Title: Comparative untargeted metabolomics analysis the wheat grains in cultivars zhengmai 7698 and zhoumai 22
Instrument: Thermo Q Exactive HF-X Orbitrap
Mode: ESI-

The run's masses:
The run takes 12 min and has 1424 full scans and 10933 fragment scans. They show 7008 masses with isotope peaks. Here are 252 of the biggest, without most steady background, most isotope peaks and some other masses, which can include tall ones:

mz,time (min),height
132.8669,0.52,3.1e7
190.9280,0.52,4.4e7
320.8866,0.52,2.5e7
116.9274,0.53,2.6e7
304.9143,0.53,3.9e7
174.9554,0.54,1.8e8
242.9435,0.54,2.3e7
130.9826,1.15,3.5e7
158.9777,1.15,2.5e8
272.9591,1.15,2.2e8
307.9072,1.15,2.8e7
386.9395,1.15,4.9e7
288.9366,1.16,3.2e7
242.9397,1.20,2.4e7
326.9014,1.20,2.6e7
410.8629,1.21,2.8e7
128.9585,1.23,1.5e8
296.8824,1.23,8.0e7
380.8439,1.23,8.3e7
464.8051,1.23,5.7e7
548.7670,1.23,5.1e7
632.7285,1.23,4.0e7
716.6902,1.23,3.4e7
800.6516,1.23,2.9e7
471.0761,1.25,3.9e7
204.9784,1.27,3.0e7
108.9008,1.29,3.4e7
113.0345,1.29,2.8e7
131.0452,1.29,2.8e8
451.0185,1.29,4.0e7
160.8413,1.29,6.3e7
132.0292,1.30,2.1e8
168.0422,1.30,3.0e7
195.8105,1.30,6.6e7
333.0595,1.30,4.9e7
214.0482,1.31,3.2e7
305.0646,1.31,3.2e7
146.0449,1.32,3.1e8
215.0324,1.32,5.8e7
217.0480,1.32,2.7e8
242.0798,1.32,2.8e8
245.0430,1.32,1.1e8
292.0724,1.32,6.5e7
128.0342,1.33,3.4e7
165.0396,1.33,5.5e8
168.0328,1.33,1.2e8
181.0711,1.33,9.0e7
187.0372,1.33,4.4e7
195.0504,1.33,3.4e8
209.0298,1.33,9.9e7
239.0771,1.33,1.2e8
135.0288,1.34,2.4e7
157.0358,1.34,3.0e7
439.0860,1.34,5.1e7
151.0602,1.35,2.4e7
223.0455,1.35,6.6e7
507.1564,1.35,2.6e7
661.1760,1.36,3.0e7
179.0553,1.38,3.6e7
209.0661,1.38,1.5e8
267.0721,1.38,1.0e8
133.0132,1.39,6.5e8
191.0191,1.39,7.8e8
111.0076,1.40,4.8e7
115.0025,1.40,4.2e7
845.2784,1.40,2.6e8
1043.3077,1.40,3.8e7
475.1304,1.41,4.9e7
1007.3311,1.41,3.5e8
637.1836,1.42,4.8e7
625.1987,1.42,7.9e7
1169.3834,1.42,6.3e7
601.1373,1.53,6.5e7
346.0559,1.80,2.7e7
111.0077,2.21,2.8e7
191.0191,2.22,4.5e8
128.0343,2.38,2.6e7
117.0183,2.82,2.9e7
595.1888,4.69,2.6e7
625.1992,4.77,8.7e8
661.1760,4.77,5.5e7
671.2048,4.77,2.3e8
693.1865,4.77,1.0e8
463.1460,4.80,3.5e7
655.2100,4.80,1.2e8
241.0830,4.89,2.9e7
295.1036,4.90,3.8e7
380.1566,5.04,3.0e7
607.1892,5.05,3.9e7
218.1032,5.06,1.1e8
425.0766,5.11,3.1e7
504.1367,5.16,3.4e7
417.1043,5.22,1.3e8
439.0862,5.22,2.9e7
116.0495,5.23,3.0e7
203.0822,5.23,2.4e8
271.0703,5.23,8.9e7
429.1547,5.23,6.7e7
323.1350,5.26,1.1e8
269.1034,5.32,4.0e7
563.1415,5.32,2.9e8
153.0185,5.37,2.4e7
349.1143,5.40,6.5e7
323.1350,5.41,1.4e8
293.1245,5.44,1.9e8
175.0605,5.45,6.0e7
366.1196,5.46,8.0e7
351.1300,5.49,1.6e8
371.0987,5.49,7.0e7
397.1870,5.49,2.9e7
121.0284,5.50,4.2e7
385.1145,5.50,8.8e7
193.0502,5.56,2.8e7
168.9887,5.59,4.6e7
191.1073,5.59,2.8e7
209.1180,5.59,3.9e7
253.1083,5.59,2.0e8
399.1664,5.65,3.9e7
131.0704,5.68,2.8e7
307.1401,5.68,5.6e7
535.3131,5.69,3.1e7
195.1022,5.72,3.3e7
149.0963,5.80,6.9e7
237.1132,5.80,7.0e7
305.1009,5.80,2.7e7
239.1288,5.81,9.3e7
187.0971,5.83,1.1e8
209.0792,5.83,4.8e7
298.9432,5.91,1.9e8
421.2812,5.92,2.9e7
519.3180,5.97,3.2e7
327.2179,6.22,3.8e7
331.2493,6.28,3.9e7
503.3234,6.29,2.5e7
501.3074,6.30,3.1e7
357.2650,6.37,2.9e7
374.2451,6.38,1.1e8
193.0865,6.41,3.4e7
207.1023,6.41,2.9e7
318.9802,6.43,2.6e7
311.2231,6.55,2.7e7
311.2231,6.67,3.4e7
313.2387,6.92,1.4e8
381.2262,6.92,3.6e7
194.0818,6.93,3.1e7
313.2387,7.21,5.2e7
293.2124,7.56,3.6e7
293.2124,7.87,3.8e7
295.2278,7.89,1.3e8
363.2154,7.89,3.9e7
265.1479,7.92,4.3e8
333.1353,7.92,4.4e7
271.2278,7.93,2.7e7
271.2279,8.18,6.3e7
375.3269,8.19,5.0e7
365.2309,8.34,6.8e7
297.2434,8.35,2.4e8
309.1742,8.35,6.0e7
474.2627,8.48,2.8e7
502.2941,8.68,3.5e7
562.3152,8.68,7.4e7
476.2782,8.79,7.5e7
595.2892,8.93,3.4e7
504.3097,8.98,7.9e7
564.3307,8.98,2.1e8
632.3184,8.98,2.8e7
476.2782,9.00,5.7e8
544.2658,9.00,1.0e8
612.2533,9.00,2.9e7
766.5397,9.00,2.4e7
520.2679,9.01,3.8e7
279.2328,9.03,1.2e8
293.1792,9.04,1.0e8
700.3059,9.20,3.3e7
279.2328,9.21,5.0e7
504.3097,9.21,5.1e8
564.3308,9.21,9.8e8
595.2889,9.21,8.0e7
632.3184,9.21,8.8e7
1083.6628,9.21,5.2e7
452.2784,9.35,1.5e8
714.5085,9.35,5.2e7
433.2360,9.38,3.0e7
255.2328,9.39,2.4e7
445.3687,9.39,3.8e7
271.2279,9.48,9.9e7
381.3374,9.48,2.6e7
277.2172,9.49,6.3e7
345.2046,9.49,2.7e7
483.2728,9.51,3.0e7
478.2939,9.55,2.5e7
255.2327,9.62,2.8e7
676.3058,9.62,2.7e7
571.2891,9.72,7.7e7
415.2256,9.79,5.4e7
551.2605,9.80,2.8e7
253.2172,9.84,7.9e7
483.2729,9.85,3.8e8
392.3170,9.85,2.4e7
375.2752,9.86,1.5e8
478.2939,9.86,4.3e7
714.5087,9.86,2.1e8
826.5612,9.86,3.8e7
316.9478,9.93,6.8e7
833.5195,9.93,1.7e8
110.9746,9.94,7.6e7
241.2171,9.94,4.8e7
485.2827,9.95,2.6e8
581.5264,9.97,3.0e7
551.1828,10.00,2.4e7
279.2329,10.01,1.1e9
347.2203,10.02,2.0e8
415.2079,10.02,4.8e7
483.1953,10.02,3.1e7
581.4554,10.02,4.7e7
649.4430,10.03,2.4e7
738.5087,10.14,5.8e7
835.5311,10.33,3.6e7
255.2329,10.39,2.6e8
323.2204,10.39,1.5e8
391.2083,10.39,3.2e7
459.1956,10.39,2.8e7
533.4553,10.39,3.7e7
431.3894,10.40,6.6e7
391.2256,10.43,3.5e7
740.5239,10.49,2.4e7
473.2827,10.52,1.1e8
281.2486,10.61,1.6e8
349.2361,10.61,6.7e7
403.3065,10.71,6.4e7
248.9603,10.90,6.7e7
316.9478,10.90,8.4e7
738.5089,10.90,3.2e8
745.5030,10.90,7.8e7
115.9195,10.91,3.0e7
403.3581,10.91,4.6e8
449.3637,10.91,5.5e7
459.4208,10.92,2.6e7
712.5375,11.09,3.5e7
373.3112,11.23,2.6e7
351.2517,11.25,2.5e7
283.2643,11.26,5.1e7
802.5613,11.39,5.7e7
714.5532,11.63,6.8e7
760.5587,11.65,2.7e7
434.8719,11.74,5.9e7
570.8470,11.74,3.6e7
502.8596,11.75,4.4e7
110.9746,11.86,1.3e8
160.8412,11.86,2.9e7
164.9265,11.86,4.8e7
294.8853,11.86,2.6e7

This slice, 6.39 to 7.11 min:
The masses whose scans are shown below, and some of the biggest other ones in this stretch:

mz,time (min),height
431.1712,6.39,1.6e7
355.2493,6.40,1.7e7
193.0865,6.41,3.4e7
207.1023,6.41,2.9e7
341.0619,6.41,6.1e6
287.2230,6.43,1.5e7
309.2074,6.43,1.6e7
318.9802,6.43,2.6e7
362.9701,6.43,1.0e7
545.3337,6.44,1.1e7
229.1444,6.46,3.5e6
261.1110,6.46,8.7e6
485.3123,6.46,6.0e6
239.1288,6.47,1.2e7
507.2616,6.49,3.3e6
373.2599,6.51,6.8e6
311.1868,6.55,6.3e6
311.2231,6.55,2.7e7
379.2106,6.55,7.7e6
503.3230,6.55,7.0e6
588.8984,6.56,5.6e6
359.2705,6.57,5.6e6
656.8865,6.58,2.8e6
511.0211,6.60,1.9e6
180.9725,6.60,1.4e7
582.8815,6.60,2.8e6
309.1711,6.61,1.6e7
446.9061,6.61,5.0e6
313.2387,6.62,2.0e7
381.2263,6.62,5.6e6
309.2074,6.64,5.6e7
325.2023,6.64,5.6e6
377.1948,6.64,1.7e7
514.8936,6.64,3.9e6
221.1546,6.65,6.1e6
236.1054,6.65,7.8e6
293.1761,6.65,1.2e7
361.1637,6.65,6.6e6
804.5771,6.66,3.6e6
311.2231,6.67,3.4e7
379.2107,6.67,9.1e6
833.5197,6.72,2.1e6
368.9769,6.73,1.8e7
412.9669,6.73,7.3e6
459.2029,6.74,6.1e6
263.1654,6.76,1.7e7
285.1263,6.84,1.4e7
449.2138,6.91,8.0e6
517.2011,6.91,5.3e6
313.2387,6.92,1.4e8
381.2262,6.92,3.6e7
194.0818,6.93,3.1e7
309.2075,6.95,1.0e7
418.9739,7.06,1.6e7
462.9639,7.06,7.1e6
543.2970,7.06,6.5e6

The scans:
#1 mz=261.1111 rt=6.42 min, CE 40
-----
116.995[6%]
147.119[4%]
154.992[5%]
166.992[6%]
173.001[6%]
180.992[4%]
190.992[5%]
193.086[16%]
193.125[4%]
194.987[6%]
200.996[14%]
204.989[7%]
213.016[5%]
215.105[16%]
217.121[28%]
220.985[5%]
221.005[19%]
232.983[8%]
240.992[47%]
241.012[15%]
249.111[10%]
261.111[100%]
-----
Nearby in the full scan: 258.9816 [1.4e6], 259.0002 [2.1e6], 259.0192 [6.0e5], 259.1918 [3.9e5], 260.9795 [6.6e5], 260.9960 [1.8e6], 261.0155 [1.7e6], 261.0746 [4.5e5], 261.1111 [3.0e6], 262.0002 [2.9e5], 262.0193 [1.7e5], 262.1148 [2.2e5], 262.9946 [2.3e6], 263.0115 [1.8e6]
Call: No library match. No formula scored well. Precursor loses CO2 to 217.121, CH2O2 to 215.105. The spectrum may be mixed.

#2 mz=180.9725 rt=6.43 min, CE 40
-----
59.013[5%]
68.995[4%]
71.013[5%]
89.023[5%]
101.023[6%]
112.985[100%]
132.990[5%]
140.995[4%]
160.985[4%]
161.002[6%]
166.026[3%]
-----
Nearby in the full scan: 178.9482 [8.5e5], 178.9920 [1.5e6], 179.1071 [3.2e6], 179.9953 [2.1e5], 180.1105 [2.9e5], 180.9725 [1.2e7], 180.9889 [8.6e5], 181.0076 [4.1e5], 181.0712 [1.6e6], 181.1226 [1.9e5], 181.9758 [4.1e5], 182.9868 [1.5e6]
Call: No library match. No formula scored well.

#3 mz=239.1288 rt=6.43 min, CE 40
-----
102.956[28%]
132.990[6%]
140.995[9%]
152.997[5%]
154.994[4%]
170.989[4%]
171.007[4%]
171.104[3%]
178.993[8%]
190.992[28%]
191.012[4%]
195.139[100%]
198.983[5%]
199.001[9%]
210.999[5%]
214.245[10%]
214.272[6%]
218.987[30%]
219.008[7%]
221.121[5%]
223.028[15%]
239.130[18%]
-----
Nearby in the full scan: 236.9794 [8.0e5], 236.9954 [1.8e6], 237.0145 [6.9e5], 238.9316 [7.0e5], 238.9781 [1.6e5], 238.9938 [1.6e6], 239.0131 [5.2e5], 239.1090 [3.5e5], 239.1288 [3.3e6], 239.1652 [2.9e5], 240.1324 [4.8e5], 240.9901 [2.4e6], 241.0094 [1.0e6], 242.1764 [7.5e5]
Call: Likely formula C13H20O4 ([M-H]-, ion C13H19O4-). The spectrum may be mixed.

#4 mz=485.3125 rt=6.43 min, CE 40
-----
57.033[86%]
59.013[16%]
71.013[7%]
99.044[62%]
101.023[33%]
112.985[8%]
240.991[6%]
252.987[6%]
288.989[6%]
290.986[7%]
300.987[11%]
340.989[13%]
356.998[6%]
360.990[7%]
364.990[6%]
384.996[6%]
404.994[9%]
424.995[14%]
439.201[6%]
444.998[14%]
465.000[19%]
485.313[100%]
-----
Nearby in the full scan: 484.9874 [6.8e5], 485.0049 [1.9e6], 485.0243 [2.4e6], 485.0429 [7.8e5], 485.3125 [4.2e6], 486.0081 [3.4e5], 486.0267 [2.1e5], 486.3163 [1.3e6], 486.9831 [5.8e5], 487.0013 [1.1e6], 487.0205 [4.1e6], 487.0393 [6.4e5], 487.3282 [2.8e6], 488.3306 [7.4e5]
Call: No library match. No formula scored well. The spectrum may be mixed.

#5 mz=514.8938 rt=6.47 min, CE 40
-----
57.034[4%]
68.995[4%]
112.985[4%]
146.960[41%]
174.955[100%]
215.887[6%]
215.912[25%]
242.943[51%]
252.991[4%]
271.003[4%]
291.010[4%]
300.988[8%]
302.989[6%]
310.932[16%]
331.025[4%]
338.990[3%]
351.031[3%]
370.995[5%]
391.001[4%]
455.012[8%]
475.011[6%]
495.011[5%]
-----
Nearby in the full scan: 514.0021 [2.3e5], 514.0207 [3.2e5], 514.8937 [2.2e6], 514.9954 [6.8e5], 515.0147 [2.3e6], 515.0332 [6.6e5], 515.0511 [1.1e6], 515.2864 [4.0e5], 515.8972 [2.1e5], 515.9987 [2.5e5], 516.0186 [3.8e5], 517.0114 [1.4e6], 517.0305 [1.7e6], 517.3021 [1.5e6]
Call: Reads as inorganic or metal-containing ion. Confidence 0.80. The spectrum may be mixed.

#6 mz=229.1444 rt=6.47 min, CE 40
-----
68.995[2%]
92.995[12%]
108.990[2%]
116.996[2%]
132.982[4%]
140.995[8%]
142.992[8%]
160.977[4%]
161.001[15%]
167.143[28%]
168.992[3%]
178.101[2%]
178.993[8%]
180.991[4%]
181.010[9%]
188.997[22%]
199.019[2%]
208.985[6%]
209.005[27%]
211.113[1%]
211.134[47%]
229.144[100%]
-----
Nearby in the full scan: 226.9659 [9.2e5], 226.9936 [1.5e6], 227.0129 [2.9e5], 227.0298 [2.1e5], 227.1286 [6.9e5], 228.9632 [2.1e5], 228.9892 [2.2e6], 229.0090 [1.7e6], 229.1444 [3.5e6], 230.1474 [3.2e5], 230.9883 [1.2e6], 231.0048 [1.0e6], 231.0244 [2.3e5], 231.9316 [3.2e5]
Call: Tentatively the lipid FA 12:1;O2 (C12H22O4, [M-H]-). The spectrum may be mixed.

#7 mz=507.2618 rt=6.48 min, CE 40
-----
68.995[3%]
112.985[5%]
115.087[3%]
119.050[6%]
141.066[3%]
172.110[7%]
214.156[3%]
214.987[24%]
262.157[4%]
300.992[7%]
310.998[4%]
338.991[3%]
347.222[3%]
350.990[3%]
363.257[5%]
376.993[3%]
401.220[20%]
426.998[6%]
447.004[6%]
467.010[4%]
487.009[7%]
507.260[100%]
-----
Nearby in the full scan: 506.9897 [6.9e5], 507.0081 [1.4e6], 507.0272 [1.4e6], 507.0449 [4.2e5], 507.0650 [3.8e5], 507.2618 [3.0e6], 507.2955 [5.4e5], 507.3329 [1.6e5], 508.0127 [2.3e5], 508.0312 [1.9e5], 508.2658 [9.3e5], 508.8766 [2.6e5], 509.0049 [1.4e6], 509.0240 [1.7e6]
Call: Ion formula probably C28H35N4O5-. The spectrum may be mixed.

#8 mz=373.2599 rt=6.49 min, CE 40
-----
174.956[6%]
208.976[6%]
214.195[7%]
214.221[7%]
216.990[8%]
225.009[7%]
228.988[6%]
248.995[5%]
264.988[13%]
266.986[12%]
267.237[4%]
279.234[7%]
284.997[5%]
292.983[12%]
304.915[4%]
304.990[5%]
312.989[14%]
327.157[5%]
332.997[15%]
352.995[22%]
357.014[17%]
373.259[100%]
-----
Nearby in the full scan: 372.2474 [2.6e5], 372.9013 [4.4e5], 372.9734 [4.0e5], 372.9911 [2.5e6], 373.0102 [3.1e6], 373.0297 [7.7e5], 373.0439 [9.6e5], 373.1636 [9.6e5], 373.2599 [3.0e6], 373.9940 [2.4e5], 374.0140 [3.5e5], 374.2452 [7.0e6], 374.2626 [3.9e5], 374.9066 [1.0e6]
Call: Ion formula probably C20H37O6-. This ion alone may not settle the call. The spectrum may be mixed.

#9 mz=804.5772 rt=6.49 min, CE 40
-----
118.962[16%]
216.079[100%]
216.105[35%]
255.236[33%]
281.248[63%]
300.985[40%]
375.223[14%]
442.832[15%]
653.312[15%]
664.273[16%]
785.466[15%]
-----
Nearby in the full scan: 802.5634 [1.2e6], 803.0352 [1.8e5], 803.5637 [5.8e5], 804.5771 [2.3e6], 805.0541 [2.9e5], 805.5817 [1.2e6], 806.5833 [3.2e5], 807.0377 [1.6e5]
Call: [M+HCOO]- of PC 34:1, C42H82NO8P.

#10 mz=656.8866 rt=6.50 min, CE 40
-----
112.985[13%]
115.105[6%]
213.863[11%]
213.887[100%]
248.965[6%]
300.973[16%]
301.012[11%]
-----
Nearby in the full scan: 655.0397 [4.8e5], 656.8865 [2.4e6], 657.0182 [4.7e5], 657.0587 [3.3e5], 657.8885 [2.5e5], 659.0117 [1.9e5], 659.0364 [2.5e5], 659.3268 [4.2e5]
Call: Reads as inorganic or metal-containing ion. Confidence 0.80.

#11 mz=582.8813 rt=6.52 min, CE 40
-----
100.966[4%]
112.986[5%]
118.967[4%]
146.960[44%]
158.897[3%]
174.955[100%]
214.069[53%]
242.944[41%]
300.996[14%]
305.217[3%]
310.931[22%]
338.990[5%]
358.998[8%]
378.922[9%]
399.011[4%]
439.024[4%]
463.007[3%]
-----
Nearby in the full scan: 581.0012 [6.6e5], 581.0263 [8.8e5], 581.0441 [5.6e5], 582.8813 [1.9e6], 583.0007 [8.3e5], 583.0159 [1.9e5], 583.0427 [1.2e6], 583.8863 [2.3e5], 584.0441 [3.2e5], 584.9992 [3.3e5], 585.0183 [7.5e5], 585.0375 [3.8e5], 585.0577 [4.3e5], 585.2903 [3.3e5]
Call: Reads as inorganic or metal-containing ion. Confidence 0.80. The spectrum may be mixed.

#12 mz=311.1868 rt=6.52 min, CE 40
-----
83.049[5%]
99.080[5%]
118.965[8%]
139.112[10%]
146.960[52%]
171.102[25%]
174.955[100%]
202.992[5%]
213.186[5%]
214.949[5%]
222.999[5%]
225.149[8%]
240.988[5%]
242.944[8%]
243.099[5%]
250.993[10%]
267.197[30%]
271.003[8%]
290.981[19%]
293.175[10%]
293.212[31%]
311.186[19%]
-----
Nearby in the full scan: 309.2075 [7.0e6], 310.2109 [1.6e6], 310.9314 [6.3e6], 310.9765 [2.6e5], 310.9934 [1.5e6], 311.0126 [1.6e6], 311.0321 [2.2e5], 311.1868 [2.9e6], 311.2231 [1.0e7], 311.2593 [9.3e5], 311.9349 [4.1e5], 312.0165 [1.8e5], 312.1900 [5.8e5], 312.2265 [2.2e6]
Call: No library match. No formula scored well. Precursor loses CO2 to 267.197. The spectrum may be mixed.

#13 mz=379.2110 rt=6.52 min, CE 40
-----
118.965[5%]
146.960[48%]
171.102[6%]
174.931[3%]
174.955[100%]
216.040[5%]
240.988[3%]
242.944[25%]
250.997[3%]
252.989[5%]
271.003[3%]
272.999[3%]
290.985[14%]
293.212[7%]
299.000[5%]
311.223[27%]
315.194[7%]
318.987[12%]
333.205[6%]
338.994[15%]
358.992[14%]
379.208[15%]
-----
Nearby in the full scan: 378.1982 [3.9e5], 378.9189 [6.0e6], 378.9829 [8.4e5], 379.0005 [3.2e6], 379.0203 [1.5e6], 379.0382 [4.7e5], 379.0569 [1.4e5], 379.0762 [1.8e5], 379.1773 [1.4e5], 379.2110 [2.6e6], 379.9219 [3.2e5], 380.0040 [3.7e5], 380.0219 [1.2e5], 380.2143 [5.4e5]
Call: Ion formula probably C19H32NaO6-. This ion alone may not settle the call. Much of the strong signal is not assigned to this ion. The spectrum may be mixed.

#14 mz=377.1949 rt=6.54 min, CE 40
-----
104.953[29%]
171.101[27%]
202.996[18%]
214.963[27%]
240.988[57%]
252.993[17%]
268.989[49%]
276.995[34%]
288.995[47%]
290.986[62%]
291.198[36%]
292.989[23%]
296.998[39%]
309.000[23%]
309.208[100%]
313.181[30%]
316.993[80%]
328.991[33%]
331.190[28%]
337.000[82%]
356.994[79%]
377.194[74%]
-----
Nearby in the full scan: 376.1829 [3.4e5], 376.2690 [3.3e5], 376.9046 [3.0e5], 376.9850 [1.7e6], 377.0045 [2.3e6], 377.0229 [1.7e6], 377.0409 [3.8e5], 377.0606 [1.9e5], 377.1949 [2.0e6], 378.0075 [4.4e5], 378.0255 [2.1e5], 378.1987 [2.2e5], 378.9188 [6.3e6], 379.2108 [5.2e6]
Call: Ion formula C19H30NaO6-; adduct and structure open. This ion alone may not settle the call. Much of the strong signal is not assigned to this ion. The spectrum may be mixed.

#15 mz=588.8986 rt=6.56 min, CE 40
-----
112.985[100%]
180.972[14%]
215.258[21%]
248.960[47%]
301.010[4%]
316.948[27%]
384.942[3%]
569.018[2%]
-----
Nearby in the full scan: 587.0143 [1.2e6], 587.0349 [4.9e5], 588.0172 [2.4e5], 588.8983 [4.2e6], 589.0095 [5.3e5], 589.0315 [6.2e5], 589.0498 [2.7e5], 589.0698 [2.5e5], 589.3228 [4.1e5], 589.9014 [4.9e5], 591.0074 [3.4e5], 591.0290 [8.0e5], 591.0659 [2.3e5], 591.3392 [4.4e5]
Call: Reads as inorganic or metal-containing ion. Confidence 0.80.

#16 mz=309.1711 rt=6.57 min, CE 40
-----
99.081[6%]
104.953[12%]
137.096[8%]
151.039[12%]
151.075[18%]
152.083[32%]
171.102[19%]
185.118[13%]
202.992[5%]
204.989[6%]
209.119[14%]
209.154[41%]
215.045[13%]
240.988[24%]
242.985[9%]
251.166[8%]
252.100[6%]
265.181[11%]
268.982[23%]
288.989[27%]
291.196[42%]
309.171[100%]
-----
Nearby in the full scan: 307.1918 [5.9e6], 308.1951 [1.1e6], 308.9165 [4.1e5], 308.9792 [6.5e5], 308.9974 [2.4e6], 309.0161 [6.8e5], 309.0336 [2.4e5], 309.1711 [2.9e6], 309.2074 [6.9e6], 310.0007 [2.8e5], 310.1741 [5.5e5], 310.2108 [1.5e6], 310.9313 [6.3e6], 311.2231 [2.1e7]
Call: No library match. No formula scored well. The spectrum may be mixed.

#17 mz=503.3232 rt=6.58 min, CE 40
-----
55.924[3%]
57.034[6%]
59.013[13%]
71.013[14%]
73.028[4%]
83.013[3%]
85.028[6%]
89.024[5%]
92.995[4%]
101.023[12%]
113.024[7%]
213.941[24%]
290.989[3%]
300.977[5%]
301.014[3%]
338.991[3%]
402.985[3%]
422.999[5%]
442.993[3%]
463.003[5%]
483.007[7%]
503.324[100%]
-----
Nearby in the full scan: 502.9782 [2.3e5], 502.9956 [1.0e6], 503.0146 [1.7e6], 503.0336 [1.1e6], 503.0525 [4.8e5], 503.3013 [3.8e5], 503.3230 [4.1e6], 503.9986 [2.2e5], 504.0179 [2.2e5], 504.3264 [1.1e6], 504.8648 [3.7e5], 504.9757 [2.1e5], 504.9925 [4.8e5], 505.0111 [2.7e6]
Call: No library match. No formula scored well. The spectrum may be mixed.

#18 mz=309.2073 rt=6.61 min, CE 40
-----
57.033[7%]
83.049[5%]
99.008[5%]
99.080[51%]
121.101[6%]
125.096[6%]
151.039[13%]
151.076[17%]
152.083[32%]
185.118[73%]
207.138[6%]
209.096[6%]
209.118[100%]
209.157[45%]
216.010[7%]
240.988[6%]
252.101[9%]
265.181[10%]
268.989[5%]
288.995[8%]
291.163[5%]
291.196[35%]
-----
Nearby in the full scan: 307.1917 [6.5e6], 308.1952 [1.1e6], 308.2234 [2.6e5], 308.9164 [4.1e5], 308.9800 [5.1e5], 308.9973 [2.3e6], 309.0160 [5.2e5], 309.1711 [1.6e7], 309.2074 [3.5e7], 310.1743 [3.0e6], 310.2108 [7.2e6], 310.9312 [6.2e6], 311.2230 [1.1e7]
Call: Tentative: dihydroalbocycline (C18H30O4, [M-H]-), COC1C=CC(C)(O)CCC(=O)OC(C)C(C)CCC=C1C, or a close isomer.
Peak formulas, by exact mass:
- 209.118 = C12H17O3- (loss of C6H12O)
- 207.138 = C13H19O2- (loss of C5H10O2)
- 185.118 = C10H17O3- (loss of C8H12O)
- 125.096 = C8H13O- (loss of C10H16O3)
- 121.101 = C9H13- (loss of C9H16O4)
- 99.080 = C6H11O-
- 83.049 = C5H7O-
- 57.033 = C3H5O-

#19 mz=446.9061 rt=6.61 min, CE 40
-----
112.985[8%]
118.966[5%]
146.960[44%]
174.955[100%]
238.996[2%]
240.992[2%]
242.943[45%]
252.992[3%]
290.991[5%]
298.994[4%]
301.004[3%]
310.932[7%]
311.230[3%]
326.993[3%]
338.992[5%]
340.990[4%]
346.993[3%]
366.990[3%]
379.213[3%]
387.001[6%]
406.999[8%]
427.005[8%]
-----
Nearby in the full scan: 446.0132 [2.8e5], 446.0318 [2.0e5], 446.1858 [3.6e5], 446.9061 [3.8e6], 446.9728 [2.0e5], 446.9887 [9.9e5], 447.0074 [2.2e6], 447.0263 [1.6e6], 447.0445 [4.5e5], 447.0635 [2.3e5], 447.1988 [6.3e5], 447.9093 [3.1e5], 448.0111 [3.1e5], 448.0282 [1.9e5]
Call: Reads as inorganic or metal-containing ion. Confidence 0.80. The spectrum may be mixed.

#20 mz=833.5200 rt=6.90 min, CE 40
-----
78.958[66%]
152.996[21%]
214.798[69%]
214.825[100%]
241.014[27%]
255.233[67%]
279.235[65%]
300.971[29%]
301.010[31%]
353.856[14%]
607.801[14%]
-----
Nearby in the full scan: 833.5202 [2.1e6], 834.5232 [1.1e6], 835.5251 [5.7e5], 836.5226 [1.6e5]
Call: Ion formula probably C43H78O13P-.

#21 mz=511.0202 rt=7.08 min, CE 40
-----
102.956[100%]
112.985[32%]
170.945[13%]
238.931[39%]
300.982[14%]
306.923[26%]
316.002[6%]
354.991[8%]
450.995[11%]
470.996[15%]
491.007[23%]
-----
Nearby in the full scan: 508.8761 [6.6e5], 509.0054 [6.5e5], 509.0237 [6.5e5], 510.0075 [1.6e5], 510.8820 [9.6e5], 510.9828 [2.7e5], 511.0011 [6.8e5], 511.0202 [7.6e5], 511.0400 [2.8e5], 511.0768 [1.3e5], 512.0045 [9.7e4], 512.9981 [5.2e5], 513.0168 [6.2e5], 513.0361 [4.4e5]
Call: Reads as inorganic or metal-containing ion. Confidence 0.80. The spectrum may be mixed.

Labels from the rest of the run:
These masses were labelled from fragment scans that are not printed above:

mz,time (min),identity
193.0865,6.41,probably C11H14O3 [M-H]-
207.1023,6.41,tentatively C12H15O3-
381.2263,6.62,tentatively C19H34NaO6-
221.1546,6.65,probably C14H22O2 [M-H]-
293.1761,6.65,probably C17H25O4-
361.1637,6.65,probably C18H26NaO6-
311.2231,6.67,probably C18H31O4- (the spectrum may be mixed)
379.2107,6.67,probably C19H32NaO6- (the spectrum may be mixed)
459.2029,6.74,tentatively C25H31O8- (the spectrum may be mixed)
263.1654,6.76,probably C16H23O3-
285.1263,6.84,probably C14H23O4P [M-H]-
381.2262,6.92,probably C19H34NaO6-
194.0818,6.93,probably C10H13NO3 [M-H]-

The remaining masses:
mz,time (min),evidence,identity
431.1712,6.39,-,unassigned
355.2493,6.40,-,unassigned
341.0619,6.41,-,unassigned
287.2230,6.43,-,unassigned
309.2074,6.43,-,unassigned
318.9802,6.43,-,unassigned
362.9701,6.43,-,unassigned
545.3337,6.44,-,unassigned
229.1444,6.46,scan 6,"tentatively FA 12:1;O2, C12H22O4 [M-H]- (the spectrum may be mixed)"
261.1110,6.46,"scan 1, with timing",probably [M+Na-2H]- of the molecule that gives 239.1288 (C13H20O4)
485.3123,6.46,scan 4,unassigned
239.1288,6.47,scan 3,probably C13H20O4 [M-H]- (the spectrum may be mixed)
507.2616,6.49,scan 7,tentatively C28H35N4O5- (the spectrum may be mixed)
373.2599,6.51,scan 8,tentatively C20H37O6- (the spectrum may be mixed)
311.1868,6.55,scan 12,unassigned
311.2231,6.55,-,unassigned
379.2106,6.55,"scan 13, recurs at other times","tentatively C19H32NaO6- (the spectrum may be mixed) (perhaps background, or a peak's tail)"
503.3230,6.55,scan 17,unassigned
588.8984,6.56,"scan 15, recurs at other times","probably an inorganic or metal-containing ion (perhaps background, or a peak's tail)"
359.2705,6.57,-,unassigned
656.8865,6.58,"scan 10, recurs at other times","probably an inorganic or metal-containing ion (perhaps background, or a peak's tail)"
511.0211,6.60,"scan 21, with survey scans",probably an isotope peak of 509.0242
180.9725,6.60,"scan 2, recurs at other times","unassigned (perhaps background, or a peak's tail)"
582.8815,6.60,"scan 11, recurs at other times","probably an inorganic or metal-containing ion (perhaps background, or a peak's tail)"
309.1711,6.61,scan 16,unassigned
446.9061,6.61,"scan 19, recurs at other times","probably an inorganic or metal-containing ion (perhaps background, or a peak's tail)"
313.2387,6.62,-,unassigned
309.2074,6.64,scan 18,"tentatively dihydroalbocycline or an isomer, C18H30O4 [M-H]-"
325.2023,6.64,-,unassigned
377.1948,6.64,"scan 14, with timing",probably [M-H+HCOONa]- of the molecule that gives 309.2074 (tentatively dihydroalbocycline or an isomer)
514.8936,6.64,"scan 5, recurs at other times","probably an inorganic or metal-containing ion (perhaps background, or a peak's tail)"
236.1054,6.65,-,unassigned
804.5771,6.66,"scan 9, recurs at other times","likely PC 34:1, C42H82NO8P [M+HCOO]- (perhaps background, or a peak's tail)"
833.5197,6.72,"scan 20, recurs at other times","tentatively C43H78O13P- (perhaps background, or a peak's tail)"
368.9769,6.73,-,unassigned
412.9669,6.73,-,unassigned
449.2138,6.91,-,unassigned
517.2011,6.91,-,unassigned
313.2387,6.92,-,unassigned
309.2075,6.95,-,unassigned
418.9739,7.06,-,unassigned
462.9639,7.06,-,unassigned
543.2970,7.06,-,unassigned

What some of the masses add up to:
- At 6.47 min, 2 masses probably come from one molecule, C13H20O4: 239.1288 [M-H]- and 261.1110 [M+Na-2H]-.
- At 6.64 min, 2 masses probably come from one molecule, tentatively dihydroalbocycline or an isomer (C18H30O4): 309.2074 [M-H]- and 377.1948 [M-H+HCOONa]-.